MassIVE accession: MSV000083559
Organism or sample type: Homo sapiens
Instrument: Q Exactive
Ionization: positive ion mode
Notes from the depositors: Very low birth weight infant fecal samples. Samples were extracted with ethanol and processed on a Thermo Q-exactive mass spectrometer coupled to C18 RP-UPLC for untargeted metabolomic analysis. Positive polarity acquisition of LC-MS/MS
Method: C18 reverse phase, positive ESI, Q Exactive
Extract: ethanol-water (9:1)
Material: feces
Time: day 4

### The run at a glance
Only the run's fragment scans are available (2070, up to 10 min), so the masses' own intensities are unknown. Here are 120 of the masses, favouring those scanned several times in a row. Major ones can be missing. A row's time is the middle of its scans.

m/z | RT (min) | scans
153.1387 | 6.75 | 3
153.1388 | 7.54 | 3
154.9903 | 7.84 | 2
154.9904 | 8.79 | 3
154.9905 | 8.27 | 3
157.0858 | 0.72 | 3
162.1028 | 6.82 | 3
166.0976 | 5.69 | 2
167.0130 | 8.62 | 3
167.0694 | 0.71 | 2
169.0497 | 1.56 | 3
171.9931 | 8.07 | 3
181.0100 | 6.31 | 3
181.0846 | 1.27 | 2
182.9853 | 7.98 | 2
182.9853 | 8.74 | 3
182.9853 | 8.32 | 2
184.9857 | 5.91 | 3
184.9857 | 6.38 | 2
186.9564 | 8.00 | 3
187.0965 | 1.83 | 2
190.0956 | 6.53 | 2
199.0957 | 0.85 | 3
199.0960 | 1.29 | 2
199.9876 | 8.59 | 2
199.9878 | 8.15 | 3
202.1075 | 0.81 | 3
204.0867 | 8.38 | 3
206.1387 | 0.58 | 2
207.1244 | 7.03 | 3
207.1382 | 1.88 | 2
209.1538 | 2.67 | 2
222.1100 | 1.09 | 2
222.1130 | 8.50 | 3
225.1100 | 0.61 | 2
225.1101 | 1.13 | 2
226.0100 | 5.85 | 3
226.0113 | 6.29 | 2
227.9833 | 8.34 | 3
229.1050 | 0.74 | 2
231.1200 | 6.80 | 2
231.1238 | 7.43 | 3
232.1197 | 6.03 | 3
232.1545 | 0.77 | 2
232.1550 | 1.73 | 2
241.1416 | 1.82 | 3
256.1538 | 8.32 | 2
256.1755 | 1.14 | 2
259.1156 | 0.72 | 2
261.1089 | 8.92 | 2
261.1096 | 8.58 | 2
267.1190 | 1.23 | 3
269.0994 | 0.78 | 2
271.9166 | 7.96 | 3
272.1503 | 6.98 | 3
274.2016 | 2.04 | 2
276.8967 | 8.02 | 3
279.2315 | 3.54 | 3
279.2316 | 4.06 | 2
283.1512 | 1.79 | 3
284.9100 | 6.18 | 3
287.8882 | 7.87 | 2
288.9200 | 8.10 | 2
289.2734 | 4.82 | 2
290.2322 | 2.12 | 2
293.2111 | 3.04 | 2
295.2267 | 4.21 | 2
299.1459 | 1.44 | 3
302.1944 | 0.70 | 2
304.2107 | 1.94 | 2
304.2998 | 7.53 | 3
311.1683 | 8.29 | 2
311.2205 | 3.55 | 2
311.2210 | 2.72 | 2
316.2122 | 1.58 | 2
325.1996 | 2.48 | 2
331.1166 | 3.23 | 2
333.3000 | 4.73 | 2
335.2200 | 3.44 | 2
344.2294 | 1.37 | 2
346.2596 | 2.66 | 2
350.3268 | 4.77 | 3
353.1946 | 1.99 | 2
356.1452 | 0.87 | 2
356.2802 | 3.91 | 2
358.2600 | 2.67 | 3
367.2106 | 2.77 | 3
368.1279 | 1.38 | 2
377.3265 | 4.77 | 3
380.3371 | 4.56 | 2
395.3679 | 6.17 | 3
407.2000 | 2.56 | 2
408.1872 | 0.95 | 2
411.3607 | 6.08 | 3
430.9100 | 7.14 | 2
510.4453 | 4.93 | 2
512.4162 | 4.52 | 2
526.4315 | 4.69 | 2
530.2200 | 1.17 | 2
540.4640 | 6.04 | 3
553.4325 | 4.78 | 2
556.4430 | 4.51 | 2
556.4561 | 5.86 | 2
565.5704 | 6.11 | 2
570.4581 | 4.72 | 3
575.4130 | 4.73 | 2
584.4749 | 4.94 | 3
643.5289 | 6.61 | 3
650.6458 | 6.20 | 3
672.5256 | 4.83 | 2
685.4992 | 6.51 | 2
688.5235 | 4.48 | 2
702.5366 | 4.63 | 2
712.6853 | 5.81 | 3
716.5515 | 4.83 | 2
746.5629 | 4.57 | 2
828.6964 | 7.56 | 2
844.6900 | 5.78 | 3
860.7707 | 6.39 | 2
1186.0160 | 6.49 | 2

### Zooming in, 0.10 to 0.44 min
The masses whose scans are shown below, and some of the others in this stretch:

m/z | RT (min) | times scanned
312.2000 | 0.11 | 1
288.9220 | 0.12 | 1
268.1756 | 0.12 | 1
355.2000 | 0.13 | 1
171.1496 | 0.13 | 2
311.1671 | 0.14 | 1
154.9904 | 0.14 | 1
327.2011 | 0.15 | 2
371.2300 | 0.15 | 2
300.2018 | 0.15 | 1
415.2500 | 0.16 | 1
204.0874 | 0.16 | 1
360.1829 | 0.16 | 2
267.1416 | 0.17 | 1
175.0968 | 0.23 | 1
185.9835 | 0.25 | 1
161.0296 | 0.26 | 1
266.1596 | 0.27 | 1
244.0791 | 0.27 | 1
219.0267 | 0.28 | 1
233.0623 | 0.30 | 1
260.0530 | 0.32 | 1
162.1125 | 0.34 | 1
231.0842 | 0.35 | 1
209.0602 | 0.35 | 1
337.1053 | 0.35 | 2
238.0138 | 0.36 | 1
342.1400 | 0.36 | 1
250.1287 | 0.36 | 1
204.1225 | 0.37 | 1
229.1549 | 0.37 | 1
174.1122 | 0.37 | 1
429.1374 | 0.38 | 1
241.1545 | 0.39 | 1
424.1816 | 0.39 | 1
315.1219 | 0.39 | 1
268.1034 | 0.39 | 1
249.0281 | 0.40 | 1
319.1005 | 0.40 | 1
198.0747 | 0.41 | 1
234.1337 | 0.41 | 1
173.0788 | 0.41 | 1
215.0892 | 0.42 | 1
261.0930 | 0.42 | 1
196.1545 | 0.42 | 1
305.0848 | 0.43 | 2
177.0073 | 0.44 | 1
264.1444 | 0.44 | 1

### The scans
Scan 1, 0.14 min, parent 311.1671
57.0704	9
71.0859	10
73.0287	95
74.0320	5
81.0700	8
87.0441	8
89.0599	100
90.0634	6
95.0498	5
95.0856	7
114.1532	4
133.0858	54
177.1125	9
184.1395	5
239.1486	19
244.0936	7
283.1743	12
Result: Fragments with one fitting formula: 95.0856 C7H11+, 89.0599 C4H9O2+, 87.0441 C4H7O2+, 81.0700 C6H9+, 73.0287 C3H5O2+, 71.0859 C5H11+, 57.0704 C4H9+. No confident formula. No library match.

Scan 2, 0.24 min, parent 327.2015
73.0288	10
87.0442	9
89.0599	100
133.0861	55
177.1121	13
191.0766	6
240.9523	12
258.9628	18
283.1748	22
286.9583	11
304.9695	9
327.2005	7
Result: Tentatively heptaethylene glycol, OCCOCCOCCOCCOCCOCCOCCO (C14H30O8, [M+H]+). Confidence 0.57.
Annotated peaks: 327.2005 C14H31O8+ (precursor) | 283.1748 C12H27O7+ (loss of C2H4O) | 177.1121 C8H17O4+ (loss of C6H14O4) | 133.0861 C6H13O3+ (loss of C8H18O5) | 89.0599 C4H9O2+ | 87.0442 C4H7O2+ | 73.0288 C3H5O2+
Ranked candidates for C14H30O8 [M+H]+: heptaethylene glycol, OCCOCCOCCOCCOCCOCCOCCO, p=0.57 | something else, p=0.43

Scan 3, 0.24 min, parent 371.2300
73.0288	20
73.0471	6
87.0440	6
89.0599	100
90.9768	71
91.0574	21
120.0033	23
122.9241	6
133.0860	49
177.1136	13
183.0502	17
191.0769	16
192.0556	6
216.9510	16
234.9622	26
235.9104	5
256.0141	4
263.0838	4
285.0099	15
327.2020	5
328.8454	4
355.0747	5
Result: Tentative composition C16H35O9+. A better scan would help confirm this.

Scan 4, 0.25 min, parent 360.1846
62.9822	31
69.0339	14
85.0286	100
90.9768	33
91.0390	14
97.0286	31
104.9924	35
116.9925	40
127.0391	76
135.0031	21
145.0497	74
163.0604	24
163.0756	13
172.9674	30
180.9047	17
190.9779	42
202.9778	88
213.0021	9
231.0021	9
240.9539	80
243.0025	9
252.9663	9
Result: Tentative composition C13H30NO10+. A better scan would help confirm this. Some main peaks are unassigned, so the spectrum may be mixed.

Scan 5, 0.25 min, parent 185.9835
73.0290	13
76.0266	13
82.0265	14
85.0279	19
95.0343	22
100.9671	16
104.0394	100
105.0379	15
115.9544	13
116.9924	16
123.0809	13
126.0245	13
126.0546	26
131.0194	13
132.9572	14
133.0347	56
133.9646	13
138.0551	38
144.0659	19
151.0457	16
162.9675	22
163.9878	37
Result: Likely inorganic or metal-containing ion. A better scan would help confirm this. Confidence 0.78.

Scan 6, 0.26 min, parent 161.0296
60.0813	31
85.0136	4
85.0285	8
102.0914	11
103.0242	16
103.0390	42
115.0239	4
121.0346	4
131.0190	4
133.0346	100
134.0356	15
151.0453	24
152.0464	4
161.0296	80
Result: Probably not a sample metabolite as such: magnesium adduct ion, MgC4H9O5+. Confidence 0.94.

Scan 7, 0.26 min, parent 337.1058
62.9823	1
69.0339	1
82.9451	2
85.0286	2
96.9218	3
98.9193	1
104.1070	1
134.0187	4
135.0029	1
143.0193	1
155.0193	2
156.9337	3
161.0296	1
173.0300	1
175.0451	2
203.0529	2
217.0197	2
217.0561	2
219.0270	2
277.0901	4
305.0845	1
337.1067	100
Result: Tentative composition C18H18NaO5+. Another ion of the same compound would help confirm this.

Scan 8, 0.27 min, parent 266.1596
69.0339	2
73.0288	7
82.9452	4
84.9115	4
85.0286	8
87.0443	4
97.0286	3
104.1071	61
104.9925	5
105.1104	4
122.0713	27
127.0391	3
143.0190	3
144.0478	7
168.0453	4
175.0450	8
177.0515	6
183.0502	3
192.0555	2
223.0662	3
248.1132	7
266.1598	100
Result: Likely formula C11H24NO6 ([M]+, ion C11H24NO6+). A better scan would help confirm this. Confidence 0.74.
Annotated peaks: 266.1598 C11H24NO6+ (precursor) | 127.0391 C6H7O3+ | 104.1071 C5H14NO+ (loss of C6H10O5) | 97.0286 C5H5O2+ | 87.0443 C4H7O2+ (loss of C7H17NO4) | 85.0286 C4H5O2+ | 73.0288 C3H5O2+ (loss of C8H19NO4)
Ranked candidates: C[N+](C)(C)CCOC1OC(CO)C(O)C(O)C1O as [M]+, p=0.28 | 5-aminopentyl beta-mannopyranoside, NCCCCCOC1OC(CO)C(O)C(O)C1O as [M+H]+, p=0.04 | something else, p=0.68

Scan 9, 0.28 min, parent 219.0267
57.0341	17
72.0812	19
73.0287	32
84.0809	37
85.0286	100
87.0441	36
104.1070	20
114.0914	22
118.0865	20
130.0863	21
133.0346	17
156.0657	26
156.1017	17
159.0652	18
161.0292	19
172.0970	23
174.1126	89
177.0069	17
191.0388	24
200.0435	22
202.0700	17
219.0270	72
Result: Fragments with one fitting formula: 85.0286 C4H5O2+, 73.0287 C3H5O2+, 57.0341 C3H5O+. No confident formula. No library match.

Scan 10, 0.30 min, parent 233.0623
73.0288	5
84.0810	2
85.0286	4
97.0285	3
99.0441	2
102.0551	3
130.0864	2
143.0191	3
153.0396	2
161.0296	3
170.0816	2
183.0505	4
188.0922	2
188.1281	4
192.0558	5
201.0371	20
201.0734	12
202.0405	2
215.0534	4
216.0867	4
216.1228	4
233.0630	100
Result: Likely formula C7H14O7 ([M+Na]+, ion C7H14NaO7+). A better scan would help confirm this. Confidence 0.86.
Annotated peaks: 233.0630 C7H14NaO7+ (precursor) | 215.0534 C7H12NaO6+ (loss of H2O) | 201.0371 C6H10NaO6+ (loss of CH4O) | 183.0505 C5H11O7+ (loss of C2H3Na) | 153.0396 C4H9O6+ (loss of C3H5NaO) | 99.0441 C5H7O2+ | 97.0285 C5H5O2+ | 85.0286 C4H5O2+ | 73.0288 C3H5O2+ (loss of C4H9NaO5)

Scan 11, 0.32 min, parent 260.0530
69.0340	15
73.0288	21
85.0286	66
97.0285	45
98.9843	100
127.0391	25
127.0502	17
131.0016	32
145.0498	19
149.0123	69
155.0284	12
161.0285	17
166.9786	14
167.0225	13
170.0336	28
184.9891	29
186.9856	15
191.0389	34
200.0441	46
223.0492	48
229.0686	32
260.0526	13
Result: Tentative composition C6H15NO8P+.

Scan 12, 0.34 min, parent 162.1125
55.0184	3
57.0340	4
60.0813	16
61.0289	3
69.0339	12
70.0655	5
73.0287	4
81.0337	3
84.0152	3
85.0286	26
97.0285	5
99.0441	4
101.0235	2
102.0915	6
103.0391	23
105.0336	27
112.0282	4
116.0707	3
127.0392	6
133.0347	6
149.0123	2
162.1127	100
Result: The ion is C7H16NO3+. Confidence 1.00.
Annotated peaks: 162.1127 C7H16NO3+ (precursor) | 116.0707 C5H10NO2+ (loss of C2H6O) | 103.0391 C4H7O3+ (loss of C3H9N) | 102.0915 C5H12NO+ (loss of C2H4O2) | 99.0441 C5H7O2+ | 85.0286 C4H5O2+ | 81.0337 C5H5O+ | 73.0287 C3H5O2+ (loss of C4H11NO) | 70.0655 C4H8N+ (loss of C3H8O3) | 69.0339 C4H5O+ | 61.0289 C2H5O2+ (loss of C5H11NO) | 60.0813 C3H10N+ (loss of C4H6O3) | 57.0340 C3H5O+ (loss of C4H11NO2) | 55.0184 C3H3O+

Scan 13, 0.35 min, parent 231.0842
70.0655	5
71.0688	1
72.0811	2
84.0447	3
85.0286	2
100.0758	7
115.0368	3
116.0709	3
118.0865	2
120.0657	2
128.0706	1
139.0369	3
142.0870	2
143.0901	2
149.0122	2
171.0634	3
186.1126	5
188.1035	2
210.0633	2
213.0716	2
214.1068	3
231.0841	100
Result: Precursor loses C2H4O2 to 171.0634. Fragments with one fitting formula: 120.0657 C4H10NO3+, 84.0447 C4H6NO+, 72.0811 C4H10N+, 70.0655 C4H8N+. No confident formula. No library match.

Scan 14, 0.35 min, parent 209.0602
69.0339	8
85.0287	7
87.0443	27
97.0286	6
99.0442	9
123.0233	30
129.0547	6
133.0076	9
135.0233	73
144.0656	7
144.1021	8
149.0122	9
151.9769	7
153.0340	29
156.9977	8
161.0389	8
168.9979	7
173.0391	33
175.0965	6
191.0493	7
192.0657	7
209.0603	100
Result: Probably not a sample metabolite as such: calcium adduct ion, CaC8H13N2O2+. Confidence 0.61.

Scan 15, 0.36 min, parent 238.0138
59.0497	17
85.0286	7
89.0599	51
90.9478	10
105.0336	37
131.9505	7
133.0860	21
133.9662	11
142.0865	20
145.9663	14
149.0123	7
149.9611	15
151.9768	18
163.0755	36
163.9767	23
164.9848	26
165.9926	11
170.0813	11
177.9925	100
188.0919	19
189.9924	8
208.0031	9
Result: Probably not a sample metabolite as such: iron adduct ion, FeC6H14O6+. Confidence 0.88.

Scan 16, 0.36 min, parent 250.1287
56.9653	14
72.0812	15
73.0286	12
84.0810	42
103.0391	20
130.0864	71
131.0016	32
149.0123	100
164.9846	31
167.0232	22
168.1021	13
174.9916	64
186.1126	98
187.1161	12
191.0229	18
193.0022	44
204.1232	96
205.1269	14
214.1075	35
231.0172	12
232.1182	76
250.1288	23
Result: The ion is C10H20NO6+. Another ion of the same compound would help confirm this. Confidence 0.95.
Annotated peaks: 250.1288 C10H20NO6+ (precursor) | 232.1182 C10H18NO5+ (loss of H2O) | 214.1075 C10H16NO4+ (loss of 2 H2O) | 204.1232 C9H18NO4+ (loss of CH2O2) | 186.1126 C9H16NO3+ (loss of CH2O2 + H2O) | 168.1021 C9H14NO2+ | 130.0864 C6H12NO2+ (loss of C4H8O4) | 103.0391 C4H7O3+ (loss of C6H13NO3) | 84.0810 C5H10N+ (loss of C5H10O6) | 73.0286 C3H5O2+ (loss of C7H15NO4) | 72.0812 C4H10N+ (loss of C6H10O6)

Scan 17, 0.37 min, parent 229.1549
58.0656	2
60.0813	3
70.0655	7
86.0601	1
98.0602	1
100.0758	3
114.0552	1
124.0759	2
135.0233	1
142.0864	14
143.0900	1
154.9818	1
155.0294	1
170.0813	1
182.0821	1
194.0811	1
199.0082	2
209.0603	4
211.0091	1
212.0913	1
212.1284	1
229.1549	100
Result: Tentatively Tmap, CC(C(=O)N1CCCC1C(=O)[O-])[N+](C)(C)C (C11H21N2O3, [M]+). Confidence 0.68.
Annotated peaks: 229.1549 C11H21N2O3+ (precursor) | 212.1284 C11H18NO3+ (loss of NH3) | 170.0813 C8H12NO3+ (loss of C3H9N) | 142.0864 C7H12NO2+ (loss of C4H9NO) | 124.0759 C7H10NO+ (loss of C4H11NO2) | 114.0552 C5H8NO2+ (loss of C6H13NO) | 100.0758 C5H10NO+ (loss of C6H11NO2) | 98.0602 C5H8NO+ (loss of C6H13NO2) | 86.0601 C4H8NO+ (loss of C7H13NO2) | 70.0655 C4H8N+ (loss of C7H13NO3) | 60.0813 C3H10N+ (loss of C8H11NO3) | 58.0656 C3H8N+ (loss of C8H13NO3)
Ranked candidates for C11H20N2O3 [M]+: Tmap, CC(C(=O)N1CCCC1C(=O)[O-])[N+](C)(C)C, p=0.68 | something else, p=0.32

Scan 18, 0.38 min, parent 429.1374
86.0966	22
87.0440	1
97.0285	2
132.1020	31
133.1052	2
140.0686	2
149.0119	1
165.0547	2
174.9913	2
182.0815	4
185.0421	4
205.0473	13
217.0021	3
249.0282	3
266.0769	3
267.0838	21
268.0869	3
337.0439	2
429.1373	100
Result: Precursor loses C6H10O5 to 267.0838. Fragments with one fitting formula: 86.0966 C5H12N+. No confident formula. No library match.

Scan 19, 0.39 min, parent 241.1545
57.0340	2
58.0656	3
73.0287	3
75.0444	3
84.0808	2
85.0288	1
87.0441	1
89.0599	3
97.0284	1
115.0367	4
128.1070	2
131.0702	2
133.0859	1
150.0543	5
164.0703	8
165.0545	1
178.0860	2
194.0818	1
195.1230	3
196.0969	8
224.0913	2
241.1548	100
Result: The ion is C12H21N2O3+. A better scan would help confirm this. Confidence 0.97.
Annotated peaks: 241.1548 C12H21N2O3+ (precursor) | 196.0969 C10H14NO3+ (loss of C2H7N) | 178.0860 C10H12NO2+ | 164.0703 C9H10NO2+ | 131.0702 C6H11O3+ (loss of C6H10N2) | 128.1070 C7H14NO+ (loss of C5H7NO2) | 97.0284 C5H5O2+ (loss of C7H16N2O) | 87.0441 C4H7O2+ (loss of C8H14N2O) | 85.0288 C4H5O2+ (loss of C8H16N2O) | 84.0808 C5H10N+ (loss of C7H11NO3) | 75.0444 C3H7O2+ (loss of C9H14N2O) | 73.0287 C3H5O2+ (loss of C9H16N2O) | 58.0656 C3H8N+ (loss of C9H13NO3) | 57.0340 C3H5O+ (loss of C9H16N2O2)

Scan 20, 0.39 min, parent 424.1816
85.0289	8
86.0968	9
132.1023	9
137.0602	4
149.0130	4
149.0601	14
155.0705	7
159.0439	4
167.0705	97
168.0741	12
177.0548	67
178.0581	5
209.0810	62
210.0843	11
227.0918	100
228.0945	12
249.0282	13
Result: Likely formula C17H26O11 ([M+NH4]+, ion C17H30NO11+). Confidence 0.97.
Annotated peaks: 227.0918 C11H15O5+ (loss of C6H15NO6) | 209.0810 C11H13O4+ | 177.0548 C10H9O3+ | 167.0705 C9H11O3+ | 159.0439 C10H7O2+ | 155.0705 C8H11O3+ | 149.0601 C9H9O2+ | 137.0602 C8H9O2+ | 85.0289 C4H5O2+
Ranked candidates for C17H26O11 [M+NH4]+: COc1cc(C(O)C(O)CO)cc(OC)c1OC1OC(CO)C(O)C(O)C1O, p=0.15 | COc1cc(C(O)C(CO)OC2OC(CO)C(O)C(O)C2O)cc(OC)c1O, p=0.13 | COc1cc(C(OC2OC(CO)C(O)C(O)C2O)C(O)CO)cc(OC)c1O, p=0.12 | COc1cc(C(O)C(O)COC2OC(CO)C(O)C(O)C2O)cc(OC)c1O, p=0.03 | something else, p=0.57

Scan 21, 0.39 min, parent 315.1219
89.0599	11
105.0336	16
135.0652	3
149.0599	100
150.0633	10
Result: Likely Diethylene glycol dibenzoate, O=C(OCCOCCOC(=O)c1ccccc1)c1ccccc1 (C18H18O5, [M+H]+). Confidence 0.82.
Annotated peaks: 149.0599 C9H9O2+ (loss of C9H10O3) | 105.0336 C7H5O+ benzoyl
Ranked candidates for C18H18O5 [M+H]+: Diethylene glycol dibenzoate, O=C(OCCOCCOC(=O)c1ccccc1)c1ccccc1, p=0.82 | something else, p=0.18

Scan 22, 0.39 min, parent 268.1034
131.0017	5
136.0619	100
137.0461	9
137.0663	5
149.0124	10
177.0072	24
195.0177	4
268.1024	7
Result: Tentatively Adenosine, Nc1ncnc2c1ncn2C1OC(CO)C(O)C1O (C10H13N5O4, [M+H]+). Confidence 0.66. Likely class: Purine nucleosides.
Annotated peaks: 268.1024 C10H14N5O4+ (precursor) | 137.0461 C5H5N4O+ (loss of C5H9NO3) | 136.0619 C5H6N5+ (loss of C5H8O4)
Ranked candidates for C10H13N5O4 [M+H]+: Adenosine, Nc1ncnc2c1ncn2C1OC(CO)C(O)C1O, p=0.66 | something else, p=0.34

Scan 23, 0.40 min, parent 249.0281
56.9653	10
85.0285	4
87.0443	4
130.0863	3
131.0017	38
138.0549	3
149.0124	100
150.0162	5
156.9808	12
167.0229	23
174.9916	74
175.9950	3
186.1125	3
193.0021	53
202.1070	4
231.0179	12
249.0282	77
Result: Likely metal adduct ion. Confidence 0.68.

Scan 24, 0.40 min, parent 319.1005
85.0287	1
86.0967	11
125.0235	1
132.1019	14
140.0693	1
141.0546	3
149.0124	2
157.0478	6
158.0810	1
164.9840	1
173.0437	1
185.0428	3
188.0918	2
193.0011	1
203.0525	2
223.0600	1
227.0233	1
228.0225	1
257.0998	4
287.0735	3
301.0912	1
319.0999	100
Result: Precursor loses CH4O to 287.0735, C6H10O5 to 157.0478. Fragments with one fitting formula: 86.0967 C5H12N+, 85.0287 C4H5O2+. No confident formula. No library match.

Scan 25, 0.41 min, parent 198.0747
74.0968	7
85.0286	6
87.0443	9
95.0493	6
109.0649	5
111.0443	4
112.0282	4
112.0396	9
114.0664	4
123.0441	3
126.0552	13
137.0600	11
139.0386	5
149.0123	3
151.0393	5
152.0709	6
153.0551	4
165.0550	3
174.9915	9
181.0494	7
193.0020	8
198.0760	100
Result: Precursor loses NH3 to 181.0494. Fragments with one fitting formula: 153.0551 C8H9O3+, 112.0396 C5H6NO2+, 87.0443 C4H7O2+, 85.0286 C4H5O2+, 74.0968 C4H12N+. No confident formula. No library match.

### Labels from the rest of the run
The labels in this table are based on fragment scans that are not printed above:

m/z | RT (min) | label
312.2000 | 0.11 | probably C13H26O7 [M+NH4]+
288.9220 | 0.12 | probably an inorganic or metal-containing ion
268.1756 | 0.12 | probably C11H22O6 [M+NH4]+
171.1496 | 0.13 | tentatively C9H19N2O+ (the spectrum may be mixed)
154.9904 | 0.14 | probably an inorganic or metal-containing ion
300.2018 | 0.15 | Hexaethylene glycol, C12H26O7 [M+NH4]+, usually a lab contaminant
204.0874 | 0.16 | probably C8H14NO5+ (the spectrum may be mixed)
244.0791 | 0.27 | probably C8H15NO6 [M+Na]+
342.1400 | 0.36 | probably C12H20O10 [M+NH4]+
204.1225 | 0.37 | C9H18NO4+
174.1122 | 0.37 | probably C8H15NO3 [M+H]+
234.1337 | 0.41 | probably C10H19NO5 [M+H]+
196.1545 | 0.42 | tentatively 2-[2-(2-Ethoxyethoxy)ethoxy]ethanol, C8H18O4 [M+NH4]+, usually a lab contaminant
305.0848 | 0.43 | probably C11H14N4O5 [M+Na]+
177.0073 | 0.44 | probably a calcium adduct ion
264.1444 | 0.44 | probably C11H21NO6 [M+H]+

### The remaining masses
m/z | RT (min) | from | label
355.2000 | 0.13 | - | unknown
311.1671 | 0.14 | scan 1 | unknown
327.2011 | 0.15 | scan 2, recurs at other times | tentatively heptaethylene glycol, C14H30O8 [M+H]+, usually a lab contaminant (perhaps background, or a peak's tail)
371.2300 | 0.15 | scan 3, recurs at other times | tentatively C16H35O9+ (perhaps background, or a peak's tail)
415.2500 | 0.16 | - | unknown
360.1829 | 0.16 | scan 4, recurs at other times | tentatively C13H30NO10+ (the spectrum may be mixed) (perhaps background, or a peak's tail)
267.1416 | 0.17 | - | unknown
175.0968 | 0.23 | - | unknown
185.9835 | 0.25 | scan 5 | probably an inorganic or metal-containing ion
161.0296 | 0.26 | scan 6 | probably a magnesium adduct ion
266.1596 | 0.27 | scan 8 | probably C11H24NO6 [M]+
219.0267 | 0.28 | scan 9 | unknown
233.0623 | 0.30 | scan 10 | probably C7H14O7 [M+Na]+
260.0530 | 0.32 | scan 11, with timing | tentatively C6H15NO8P+, though it may just be [M+K]+ of the molecule that gives 244.0791 (C8H15NO6)
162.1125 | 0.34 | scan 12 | C7H16NO3+
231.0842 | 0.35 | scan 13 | unknown
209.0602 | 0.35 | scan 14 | probably a calcium adduct ion
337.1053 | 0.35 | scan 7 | tentatively C18H18NaO5+
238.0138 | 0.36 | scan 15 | probably an iron adduct ion
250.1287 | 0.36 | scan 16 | probably C10H20NO6+
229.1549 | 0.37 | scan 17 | tentatively Tmap, C11H21N2O3 [M]+
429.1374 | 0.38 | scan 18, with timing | probably [M+Na]+ of the molecule that gives 424.1816 (C17H26O11)
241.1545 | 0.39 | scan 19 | probably C12H21N2O3+
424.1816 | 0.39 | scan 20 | probably C17H26O11 [M+NH4]+
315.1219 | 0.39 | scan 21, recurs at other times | likely Diethylene glycol dibenzoate, C18H18O5 [M+H]+, usually a lab contaminant (perhaps background, or a peak's tail)
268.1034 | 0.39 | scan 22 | tentatively Adenosine, C10H13N5O4 [M+H]+
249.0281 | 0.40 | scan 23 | probably a metal adduct ion
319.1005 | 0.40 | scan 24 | unknown
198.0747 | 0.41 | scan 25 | unknown
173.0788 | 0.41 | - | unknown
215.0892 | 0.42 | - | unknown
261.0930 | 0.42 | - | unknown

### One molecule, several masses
- At 0.39 min, 2 masses probably come from one molecule, C17H26O11: 424.1816 [M+NH4]+ and 429.1374 [M+Na]+.